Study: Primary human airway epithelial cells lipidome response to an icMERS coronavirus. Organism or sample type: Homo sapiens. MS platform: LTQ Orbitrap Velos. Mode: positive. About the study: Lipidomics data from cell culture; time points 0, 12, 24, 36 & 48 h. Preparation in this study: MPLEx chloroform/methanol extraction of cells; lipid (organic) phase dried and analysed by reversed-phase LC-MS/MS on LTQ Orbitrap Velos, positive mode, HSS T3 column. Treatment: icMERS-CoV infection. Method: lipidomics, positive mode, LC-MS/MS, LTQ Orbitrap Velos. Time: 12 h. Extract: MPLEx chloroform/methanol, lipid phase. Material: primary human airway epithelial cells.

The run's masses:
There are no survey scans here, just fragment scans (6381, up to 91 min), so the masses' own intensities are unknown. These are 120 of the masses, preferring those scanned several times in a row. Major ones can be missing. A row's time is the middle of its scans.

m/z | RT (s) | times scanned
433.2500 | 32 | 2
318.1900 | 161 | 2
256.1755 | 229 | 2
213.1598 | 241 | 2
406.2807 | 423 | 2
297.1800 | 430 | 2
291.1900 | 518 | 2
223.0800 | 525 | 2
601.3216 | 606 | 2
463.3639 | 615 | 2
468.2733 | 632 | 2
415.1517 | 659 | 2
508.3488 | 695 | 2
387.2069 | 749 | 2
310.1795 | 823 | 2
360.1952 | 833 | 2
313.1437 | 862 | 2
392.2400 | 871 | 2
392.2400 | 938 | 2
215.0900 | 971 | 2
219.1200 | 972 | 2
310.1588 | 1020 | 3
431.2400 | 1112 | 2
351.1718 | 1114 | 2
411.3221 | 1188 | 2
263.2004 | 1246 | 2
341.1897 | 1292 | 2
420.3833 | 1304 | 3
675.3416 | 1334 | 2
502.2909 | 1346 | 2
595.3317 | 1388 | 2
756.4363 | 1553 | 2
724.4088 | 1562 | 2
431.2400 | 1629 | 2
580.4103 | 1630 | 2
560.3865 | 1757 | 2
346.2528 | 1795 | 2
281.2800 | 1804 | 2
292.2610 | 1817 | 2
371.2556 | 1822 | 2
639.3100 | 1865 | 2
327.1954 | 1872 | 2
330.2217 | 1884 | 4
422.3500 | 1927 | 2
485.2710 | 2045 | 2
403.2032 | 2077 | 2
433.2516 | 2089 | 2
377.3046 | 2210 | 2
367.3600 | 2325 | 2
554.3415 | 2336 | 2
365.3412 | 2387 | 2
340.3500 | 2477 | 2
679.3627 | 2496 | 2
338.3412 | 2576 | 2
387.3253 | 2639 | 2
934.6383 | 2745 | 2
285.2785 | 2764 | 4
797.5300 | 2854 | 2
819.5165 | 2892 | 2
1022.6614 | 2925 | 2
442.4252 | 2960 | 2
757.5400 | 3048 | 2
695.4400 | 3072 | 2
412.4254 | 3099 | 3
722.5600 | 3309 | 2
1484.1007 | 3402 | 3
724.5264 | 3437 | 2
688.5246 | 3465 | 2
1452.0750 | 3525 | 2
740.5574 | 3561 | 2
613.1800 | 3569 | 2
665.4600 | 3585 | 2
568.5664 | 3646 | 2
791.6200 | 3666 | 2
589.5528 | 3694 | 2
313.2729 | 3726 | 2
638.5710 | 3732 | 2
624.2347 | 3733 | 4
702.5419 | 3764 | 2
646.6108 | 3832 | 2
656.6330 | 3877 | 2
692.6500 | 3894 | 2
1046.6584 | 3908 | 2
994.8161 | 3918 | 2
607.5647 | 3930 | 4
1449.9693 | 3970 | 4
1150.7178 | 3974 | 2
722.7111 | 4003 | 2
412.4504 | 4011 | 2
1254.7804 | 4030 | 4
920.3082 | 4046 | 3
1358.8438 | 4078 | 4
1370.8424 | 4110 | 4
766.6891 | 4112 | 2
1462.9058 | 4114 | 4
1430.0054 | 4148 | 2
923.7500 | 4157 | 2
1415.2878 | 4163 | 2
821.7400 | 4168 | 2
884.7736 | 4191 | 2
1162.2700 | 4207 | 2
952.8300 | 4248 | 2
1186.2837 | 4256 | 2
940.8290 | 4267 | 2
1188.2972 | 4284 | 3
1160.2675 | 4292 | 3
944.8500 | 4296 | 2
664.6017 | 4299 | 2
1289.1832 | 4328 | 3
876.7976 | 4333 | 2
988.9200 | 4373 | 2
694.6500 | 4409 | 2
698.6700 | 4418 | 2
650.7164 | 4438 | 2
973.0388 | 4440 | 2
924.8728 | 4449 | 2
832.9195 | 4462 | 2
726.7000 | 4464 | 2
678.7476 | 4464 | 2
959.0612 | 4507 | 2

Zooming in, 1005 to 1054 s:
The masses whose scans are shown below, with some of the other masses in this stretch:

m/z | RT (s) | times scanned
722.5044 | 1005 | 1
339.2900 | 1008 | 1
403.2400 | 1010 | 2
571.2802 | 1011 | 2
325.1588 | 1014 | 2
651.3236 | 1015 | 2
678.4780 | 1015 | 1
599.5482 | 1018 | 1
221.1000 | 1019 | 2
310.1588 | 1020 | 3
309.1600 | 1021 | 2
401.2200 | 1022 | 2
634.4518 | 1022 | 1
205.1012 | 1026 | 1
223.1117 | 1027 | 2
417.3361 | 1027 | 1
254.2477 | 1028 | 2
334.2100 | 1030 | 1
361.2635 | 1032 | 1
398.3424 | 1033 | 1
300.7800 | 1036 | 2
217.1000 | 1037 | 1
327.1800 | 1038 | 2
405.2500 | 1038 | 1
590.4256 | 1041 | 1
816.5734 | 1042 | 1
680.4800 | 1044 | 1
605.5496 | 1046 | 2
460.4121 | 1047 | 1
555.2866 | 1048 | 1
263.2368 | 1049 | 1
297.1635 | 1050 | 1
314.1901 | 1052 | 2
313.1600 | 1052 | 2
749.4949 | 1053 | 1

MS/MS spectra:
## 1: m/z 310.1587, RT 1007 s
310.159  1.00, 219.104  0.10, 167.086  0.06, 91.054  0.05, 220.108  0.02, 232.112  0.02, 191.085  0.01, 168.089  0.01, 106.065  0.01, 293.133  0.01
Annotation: Ion C23H20N+, likely [M+H]+ of C23H19N; structure open.
Fragment ions:
- 91.054 C7H7+
- 106.065 C7H8N+
- 167.086 C13H11+
- 191.085 C15H11+
- 219.104 C16H13N+•
- 232.112 C17H14N+ loss of C6H6
- 293.133 C23H17+ loss of NH3
- 310.159 precursor

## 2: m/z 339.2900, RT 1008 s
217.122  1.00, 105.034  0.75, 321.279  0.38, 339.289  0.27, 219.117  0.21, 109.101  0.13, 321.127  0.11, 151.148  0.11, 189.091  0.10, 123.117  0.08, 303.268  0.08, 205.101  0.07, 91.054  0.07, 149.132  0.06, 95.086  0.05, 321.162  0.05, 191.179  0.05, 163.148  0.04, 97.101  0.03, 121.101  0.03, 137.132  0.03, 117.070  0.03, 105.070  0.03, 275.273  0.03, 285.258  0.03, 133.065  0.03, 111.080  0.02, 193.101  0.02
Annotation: Losses from the precursor: H2O to 321.279. Fragments with one fitting formula: 151.148 C11H19+, 149.132 C11H17+, 123.117 C9H15+, 109.101 C8H13+, 95.086 C7H11+, 91.054 C7H7+.

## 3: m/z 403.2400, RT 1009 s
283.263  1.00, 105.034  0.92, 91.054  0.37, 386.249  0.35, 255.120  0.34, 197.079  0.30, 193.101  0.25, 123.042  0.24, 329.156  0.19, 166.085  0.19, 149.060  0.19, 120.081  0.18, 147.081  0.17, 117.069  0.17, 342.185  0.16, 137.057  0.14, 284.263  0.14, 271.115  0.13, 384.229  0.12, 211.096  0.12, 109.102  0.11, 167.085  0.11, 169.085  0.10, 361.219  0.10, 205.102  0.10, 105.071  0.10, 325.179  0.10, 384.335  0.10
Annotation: Fragments with one fitting formula: 120.081 C8H10N+, 117.069 C9H9+, 109.102 C8H13+, 105.071 C8H9+, 91.054 C7H7+. Commonly read as 120.081 (phenylalanine immonium), 91.054 (benzyl or tropylium), though other structures fit.

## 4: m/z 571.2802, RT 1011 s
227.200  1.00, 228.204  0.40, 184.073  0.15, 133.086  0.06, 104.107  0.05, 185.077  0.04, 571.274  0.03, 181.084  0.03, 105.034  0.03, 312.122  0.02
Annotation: Tentative composition C34H39N2O6+. The call may need more than this one scan.
Fragment ions:
- 104.107 C5H14NO+
- 227.200 C14H27O2+
- 571.274 precursor
Chance of each structure for C34H38N2O6 [M+H]+:
- O=C(C1C=CC(c2ccc3c(c2)OCO3)C(C=Cc2ccc3c(c2)OCO3)C1C(=O)N1CCCCC1)N1CCCCC1 13%
- O=C(C1C=CC(c2ccc3c(c2)OCO3)C(C(=O)N2CCCCC2)C1C=Cc1ccc2c(c1)OCO2)N1CCCCC1 6%
- none of these 81%

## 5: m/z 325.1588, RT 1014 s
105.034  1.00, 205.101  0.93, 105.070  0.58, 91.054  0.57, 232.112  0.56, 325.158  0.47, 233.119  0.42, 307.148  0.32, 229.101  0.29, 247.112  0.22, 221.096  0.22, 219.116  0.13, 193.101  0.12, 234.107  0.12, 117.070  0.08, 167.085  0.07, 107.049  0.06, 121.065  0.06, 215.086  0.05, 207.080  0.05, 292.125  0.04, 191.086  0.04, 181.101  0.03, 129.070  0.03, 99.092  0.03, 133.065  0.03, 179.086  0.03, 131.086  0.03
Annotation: Ion formula C24H21O+; adduct and structure open.
Fragment ions:
- 91.054 C7H7+
- 105.034 C7H5O+
- 105.070 C8H9+
- 107.049 C7H7O+
- 117.070 C9H9+
- 121.065 C8H9O+
- 167.085 C13H11+
- 193.101 C15H13+
- 205.101 C16H13+
- 207.080 C15H11O+
- 215.086 C17H11+
- 219.116 C17H15+
- 221.096 C16H13O+
- 229.101 C18H13+ loss of C6H8O
- 247.112 C18H15O+ loss of C6H6
- 307.148 C24H19+ loss of H2O
- 325.158 precursor

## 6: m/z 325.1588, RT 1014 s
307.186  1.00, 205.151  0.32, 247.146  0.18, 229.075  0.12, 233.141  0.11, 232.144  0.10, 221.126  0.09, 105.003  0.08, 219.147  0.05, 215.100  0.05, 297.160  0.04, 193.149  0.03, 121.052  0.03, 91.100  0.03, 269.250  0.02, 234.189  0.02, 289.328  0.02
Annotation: Ion formula C24H21O+; adduct and structure open. This scan alone may not settle the call. Much of the strong signal is not assigned to this ion.

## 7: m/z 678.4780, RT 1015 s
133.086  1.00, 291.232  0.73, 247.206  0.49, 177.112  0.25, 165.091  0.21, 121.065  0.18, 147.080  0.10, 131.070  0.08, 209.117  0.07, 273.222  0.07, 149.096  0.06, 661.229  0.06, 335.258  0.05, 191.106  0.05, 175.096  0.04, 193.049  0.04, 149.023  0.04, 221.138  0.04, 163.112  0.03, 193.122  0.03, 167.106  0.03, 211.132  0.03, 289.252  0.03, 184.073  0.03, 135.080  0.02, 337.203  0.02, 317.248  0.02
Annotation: [M+NH4]+ of C35H64O11; a weak lead is CCCCCCCCCc1ccc(OCCOCCOCCOCCOCCOCCOCCOCCOCCOCCO)cc1 or something close to it. Class: Phenol ethers.
Fragment ions:
- 121.065 C8H9O+
- 131.070 C6H11O3+
- 133.086 C6H13O3+
- 147.080 C10H11O+
- 149.096 C10H13O+
- 165.091 C10H13O2+
- 175.096 C8H15O4+
- 177.112 C8H17O4+
- 191.106 C12H15O2+
- 193.049 C10H9O4+
- 209.117 C12H17O3+
- 247.206 C17H27O+
- 273.222 C19H29O+
- 291.232 C19H31O2+
- 335.258 C21H35O3+
Chance of each structure for C35H64O11 [M+NH4]+:
- CCCCCCCCCc1ccc(OCCOCCOCCOCCOCCOCCOCCOCCOCCOCCO)cc1 18%
- CC(C)CC(C)CC(C)c1ccc(OCCOCCOCCOCCOCCOCCOCCOCCOCCOCCO)cc1 6%
- CCC(C)CCC(CC)c1ccc(OCCOCCOCCOCCOCCOCCOCCOCCOCCOCCO)cc1 6%
- CCCCCCC(C)(C)c1ccc(OCCOCCOCCOCCOCCOCCOCCOCCOCCOCCO)cc1 4%
- CC(C)CCCCCCc1ccc(OCCOCCOCCOCCOCCOCCOCCOCCOCCOCCO)cc1 3%
- none of these 63%

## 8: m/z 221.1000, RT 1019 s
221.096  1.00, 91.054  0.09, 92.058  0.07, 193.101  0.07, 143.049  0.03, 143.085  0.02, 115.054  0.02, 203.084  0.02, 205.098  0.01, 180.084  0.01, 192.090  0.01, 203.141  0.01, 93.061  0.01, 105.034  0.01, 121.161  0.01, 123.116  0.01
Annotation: Losses from the precursor: C5H7NO3 to 92.058. Fragments with one fitting formula: 143.085 C11H11+, 123.116 C9H15+, 115.054 C9H7+, 91.054 C7H7+. Commonly read as 91.054 (benzyl or tropylium), though other structures fit.

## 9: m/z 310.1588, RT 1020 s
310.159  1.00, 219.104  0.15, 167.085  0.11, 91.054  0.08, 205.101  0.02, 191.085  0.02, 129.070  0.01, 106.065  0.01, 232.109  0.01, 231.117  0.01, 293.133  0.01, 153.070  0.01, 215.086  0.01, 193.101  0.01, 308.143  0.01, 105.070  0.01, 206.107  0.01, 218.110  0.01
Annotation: Ion C23H20N+, likely [M+H]+ of C23H19N; structure open.
Fragment ions:
- 91.054 C7H7+
- 106.065 C7H8N+
- 129.070 C10H9+
- 153.070 C12H9+
- 167.085 C13H11+
- 191.085 C15H11+
- 193.101 C15H13+
- 205.101 C16H13+
- 215.086 C17H11+ loss of C6H9N
- 219.104 C16H13N+•
- 231.117 C18H15+ loss of C5H5N
- 293.133 C23H17+ loss of NH3
- 310.159 precursor

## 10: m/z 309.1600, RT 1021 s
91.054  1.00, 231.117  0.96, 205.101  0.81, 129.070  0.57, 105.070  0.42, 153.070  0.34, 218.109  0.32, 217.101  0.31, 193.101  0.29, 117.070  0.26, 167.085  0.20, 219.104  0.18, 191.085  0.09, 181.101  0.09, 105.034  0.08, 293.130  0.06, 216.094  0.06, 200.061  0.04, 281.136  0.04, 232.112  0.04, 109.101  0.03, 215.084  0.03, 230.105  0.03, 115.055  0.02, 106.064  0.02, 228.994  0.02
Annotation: Tentative formulas, best first: C19H21N2O2+, score 0.72. Top candidate: [M+H]+ of C19H20N2O2. Under C19H21N2O2+: assigned ions: 231.117 C18H15+, 217.101 C17H13+, 205.101 C16H13+, 193.101 C15H13+, 191.085 C15H11+, 181.101 C14H13+, 167.085 C13H11+, 153.070 C12H9+, 129.070 C10H9+, 117.070 C9H9+, 105.070 C8H9+, 105.034 C7H5O+, 91.054 C7H7+.

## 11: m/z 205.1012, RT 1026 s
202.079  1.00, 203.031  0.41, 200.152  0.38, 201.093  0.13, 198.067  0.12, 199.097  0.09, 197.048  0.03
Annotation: Ion formula C16H13+; adduct and structure open. This ion alone may not settle the call.

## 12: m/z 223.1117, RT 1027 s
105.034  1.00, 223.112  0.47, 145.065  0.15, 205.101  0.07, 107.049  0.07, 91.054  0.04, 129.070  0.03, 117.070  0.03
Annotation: Ion C16H15O+, likely [M+H]+ of C16H14O; structure open.
Fragment ions:
- 91.054 C7H7+
- 105.034 C7H5O+
- 107.049 C7H7O+
- 145.065 C10H9O+ loss of C6H6
- 205.101 C16H13+ loss of H2O
- 223.112 precursor

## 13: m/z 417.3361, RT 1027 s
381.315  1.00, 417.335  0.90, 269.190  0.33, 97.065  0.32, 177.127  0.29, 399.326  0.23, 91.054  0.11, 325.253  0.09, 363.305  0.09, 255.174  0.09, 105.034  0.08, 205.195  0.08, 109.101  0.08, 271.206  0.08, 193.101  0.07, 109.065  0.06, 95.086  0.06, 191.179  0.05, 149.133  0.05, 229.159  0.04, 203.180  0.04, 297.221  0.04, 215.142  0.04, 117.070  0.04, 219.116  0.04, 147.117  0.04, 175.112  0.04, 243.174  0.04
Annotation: Ion C27H45O3+, likely [M+H]+ of C27H44O3; structure open. Class: Steroids and steroid derivatives.
Fragment ions:
- 91.054 C7H7+
- 95.086 C7H11+
- 97.065 C6H9O+
- 105.034 C7H5O+
- 109.065 C7H9O+
- 109.101 C8H13+
- 149.133 C11H17+
- 177.127 C12H17O+
- 191.179 C14H23+
- 193.101 C15H13+
- 203.180 C15H23+
- 205.195 C15H25+
- 229.159 C16H21O+
- 271.206 C19H27O+
- 363.305 C27H39+ loss of 3 H2O
- 381.315 C27H41O+ loss of 2 H2O
- 399.326 C27H43O2+ loss of H2O
- 417.335 precursor

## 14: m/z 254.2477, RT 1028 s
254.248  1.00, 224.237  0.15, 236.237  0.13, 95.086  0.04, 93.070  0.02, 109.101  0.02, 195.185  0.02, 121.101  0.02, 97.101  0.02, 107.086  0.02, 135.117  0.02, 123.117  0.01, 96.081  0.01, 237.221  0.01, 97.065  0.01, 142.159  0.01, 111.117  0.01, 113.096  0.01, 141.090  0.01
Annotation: Ion formula C16H32NO+; adduct and structure open.
Fragment ions:
- 93.070 C7H9+
- 95.086 C7H11+
- 96.081 C6H10N+
- 97.065 C6H9O+
- 97.101 C7H13+
- 107.086 C8H11+
- 109.101 C8H13+
- 111.117 C8H15+
- 121.101 C9H13+
- 123.117 C9H15+
- 135.117 C10H15+
- 142.159 C9H20N+
- 224.237 C15H30N+ loss of CH2O
- 236.237 C16H30N+ loss of H2O
- 237.221 C16H29O+ loss of NH3
- 254.248 precursor

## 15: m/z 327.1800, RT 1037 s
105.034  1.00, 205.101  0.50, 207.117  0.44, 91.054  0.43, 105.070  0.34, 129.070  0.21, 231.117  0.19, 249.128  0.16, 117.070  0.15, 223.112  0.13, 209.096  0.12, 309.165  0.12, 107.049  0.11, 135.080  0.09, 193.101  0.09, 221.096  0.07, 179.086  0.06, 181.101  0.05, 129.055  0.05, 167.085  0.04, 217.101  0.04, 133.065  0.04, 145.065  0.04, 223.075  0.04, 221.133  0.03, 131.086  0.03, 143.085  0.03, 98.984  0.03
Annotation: Fragments with one fitting formula: 117.070 C9H9+, 105.070 C8H9+, 91.054 C7H7+. Commonly read as 91.054 (benzyl or tropylium), though other structures fit. Tentative formulas, best first: C17H27O6+, score 0.21.

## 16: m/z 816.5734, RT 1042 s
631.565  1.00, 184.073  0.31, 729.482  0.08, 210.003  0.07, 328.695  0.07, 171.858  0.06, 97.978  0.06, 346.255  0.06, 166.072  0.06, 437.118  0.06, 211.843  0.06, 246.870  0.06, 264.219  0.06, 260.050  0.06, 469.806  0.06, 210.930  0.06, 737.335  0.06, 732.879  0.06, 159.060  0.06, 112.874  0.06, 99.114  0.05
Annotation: Level 3: PS 38:2 | C44H82NO10P | [M+H]+.
Fragment ions:
- 166.072 C5H12NO5+
- 631.565 C41H75O4+

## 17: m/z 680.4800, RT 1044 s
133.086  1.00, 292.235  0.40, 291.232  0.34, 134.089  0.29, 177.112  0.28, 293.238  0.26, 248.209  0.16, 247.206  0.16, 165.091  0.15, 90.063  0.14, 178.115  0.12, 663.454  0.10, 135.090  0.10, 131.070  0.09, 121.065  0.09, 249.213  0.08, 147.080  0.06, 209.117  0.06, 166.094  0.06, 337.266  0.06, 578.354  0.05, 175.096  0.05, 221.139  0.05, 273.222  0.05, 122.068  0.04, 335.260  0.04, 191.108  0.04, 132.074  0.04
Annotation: Losses from the precursor: NH3 to 663.454. Fragments with one fitting formula: 131.070 C6H11O3+, 121.065 C8H9O+.

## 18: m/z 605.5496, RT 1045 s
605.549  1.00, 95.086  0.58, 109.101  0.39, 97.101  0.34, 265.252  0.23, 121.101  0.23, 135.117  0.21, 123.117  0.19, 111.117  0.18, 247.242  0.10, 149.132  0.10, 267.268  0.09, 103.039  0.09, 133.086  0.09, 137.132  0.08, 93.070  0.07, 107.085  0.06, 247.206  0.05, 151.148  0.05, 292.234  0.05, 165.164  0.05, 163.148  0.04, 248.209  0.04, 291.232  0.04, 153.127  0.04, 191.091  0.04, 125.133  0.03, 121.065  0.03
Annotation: Ion C39H73O4+, likely [M+H-H2O]+ of C39H74O5; structure open. Class: Glycerolipids.
Fragment ions:
- 93.070 C7H9+
- 95.086 C7H11+
- 97.101 C7H13+
- 103.039 C4H7O3+
- 107.085 C8H11+
- 109.101 C8H13+
- 111.117 C8H15+
- 121.065 C8H9O+
- 121.101 C9H13+
- 123.117 C9H15+
- 125.133 C9H17+
- 135.117 C10H15+
- 137.132 C10H17+
- 149.132 C11H17+
- 151.148 C11H19+
- 153.127 C10H17O+
- 163.148 C12H19+
- 165.164 C12H21+
- 247.206 C17H27O+
- 247.242 C18H31+
- 265.252 C18H33O+
- 267.268 C18H35O+
- 291.232 C19H31O2+
- 605.549 precursor

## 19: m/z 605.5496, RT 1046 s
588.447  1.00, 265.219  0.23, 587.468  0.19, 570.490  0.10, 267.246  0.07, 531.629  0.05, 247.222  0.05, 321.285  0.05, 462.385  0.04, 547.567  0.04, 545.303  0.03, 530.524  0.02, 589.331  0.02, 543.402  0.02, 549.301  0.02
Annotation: Ion formula C39H73O4+; adduct and structure open. This scan alone may not settle the call.

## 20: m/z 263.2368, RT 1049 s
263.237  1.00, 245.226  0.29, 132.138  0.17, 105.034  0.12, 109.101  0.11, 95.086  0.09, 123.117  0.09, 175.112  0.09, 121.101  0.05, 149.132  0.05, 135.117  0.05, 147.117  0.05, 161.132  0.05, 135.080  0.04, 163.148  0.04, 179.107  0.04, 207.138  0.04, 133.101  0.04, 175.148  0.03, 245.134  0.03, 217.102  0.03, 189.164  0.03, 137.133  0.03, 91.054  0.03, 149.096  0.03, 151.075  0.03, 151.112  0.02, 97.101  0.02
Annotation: Ion formula C18H31O+; adduct and structure open.
Fragment ions:
- 91.054 C7H7+
- 95.086 C7H11+
- 97.101 C7H13+
- 109.101 C8H13+
- 121.101 C9H13+
- 123.117 C9H15+
- 133.101 C10H13+
- 135.080 C9H11O+
- 135.117 C10H15+
- 137.133 C10H17+
- 147.117 C11H15+
- 149.096 C10H13O+
- 149.132 C11H17+
- 151.112 C10H15O+
- 161.132 C12H17+
- 163.148 C12H19+
- 175.148 C13H19+ loss of C5H12O
- 189.164 C14H21+ loss of C4H10O
- 245.226 C18H29+ loss of H2O
- 263.237 precursor

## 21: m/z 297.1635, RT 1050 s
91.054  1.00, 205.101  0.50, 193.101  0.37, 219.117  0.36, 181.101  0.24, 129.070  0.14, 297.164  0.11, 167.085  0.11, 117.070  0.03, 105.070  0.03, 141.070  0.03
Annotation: Ion formula C23H21+; adduct and structure open.
Fragment ions:
- 91.054 C7H7+
- 129.070 C10H9+
- 167.085 C13H11+
- 181.101 C14H13+
- 193.101 C15H13+
- 205.101 C16H13+ loss of C7H8
- 219.117 C17H15+ loss of C6H6
- 297.164 precursor

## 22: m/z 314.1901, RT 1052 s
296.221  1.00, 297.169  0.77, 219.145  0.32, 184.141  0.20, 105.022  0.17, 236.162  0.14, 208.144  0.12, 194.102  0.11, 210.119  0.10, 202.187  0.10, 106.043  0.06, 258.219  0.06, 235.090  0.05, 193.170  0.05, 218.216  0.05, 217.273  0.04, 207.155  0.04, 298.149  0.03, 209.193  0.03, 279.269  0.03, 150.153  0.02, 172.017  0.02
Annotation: Tentative composition C23H24N+. This ion alone may not settle the call. Much of the strong signal is not assigned to this ion.

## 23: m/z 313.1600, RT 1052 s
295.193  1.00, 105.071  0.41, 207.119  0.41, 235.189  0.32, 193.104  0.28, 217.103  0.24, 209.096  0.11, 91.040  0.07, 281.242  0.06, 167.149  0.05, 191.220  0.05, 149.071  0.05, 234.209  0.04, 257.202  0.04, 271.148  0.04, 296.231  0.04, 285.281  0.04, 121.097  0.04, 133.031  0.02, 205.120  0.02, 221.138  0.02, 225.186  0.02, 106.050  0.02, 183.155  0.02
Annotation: Ion formula C23H21O+; adduct and structure open. This scan alone may not settle the call. Much of the strong signal is not assigned to this ion.

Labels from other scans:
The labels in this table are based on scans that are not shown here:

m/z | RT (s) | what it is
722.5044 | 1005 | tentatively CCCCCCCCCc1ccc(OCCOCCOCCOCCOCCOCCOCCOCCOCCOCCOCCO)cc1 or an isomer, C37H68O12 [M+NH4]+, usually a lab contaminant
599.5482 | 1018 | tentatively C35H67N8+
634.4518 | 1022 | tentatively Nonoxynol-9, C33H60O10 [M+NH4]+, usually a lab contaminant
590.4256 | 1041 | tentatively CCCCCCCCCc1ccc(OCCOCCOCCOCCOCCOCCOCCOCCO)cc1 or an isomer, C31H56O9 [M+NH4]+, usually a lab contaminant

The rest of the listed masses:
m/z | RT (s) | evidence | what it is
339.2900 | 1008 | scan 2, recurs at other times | unassigned (perhaps background, or a peak's tail)
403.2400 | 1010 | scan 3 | unassigned
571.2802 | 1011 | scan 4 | tentatively C34H39N2O6+
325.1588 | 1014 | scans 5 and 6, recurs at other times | C24H21O+ (perhaps background, or a peak's tail)
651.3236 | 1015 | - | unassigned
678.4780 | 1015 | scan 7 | tentatively CCCCCCCCCc1ccc(OCCOCCOCCOCCOCCOCCOCCOCCOCCOCCO)cc1 or an isomer, C35H64O11 [M+NH4]+, usually a lab contaminant
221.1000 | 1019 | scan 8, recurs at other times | unassigned (perhaps background, or a peak's tail)
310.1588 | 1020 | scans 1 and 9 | probably C23H19N [M+H]+
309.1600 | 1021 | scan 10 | unassigned
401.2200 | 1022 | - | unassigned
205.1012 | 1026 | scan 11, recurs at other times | probably C16H13+ (perhaps background, or a peak's tail)
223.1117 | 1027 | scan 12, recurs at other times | probably C16H14O [M+H]+ (perhaps background, or a peak's tail)
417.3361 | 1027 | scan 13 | probably C27H44O3 [M+H]+
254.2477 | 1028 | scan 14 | C16H32NO+
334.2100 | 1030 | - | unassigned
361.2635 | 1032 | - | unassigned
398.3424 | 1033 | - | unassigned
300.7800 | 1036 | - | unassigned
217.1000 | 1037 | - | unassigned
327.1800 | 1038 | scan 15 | unassigned
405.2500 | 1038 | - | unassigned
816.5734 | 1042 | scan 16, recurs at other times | PS 38:2, C44H82NO10P [M+H]+ (perhaps background, or a peak's tail)
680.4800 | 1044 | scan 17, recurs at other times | unassigned (perhaps background, or a peak's tail)
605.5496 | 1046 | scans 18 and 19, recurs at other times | probably C39H74O5 [M+H-H2O]+ (perhaps background, or a peak's tail)
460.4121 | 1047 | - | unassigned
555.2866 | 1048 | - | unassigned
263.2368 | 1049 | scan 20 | C18H31O+
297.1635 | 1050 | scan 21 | C23H21+
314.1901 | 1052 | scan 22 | tentatively C23H24N+ (the spectrum may be mixed)
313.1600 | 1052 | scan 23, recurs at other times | probably C23H21O+ (the spectrum may be mixed) (perhaps background, or a peak's tail)
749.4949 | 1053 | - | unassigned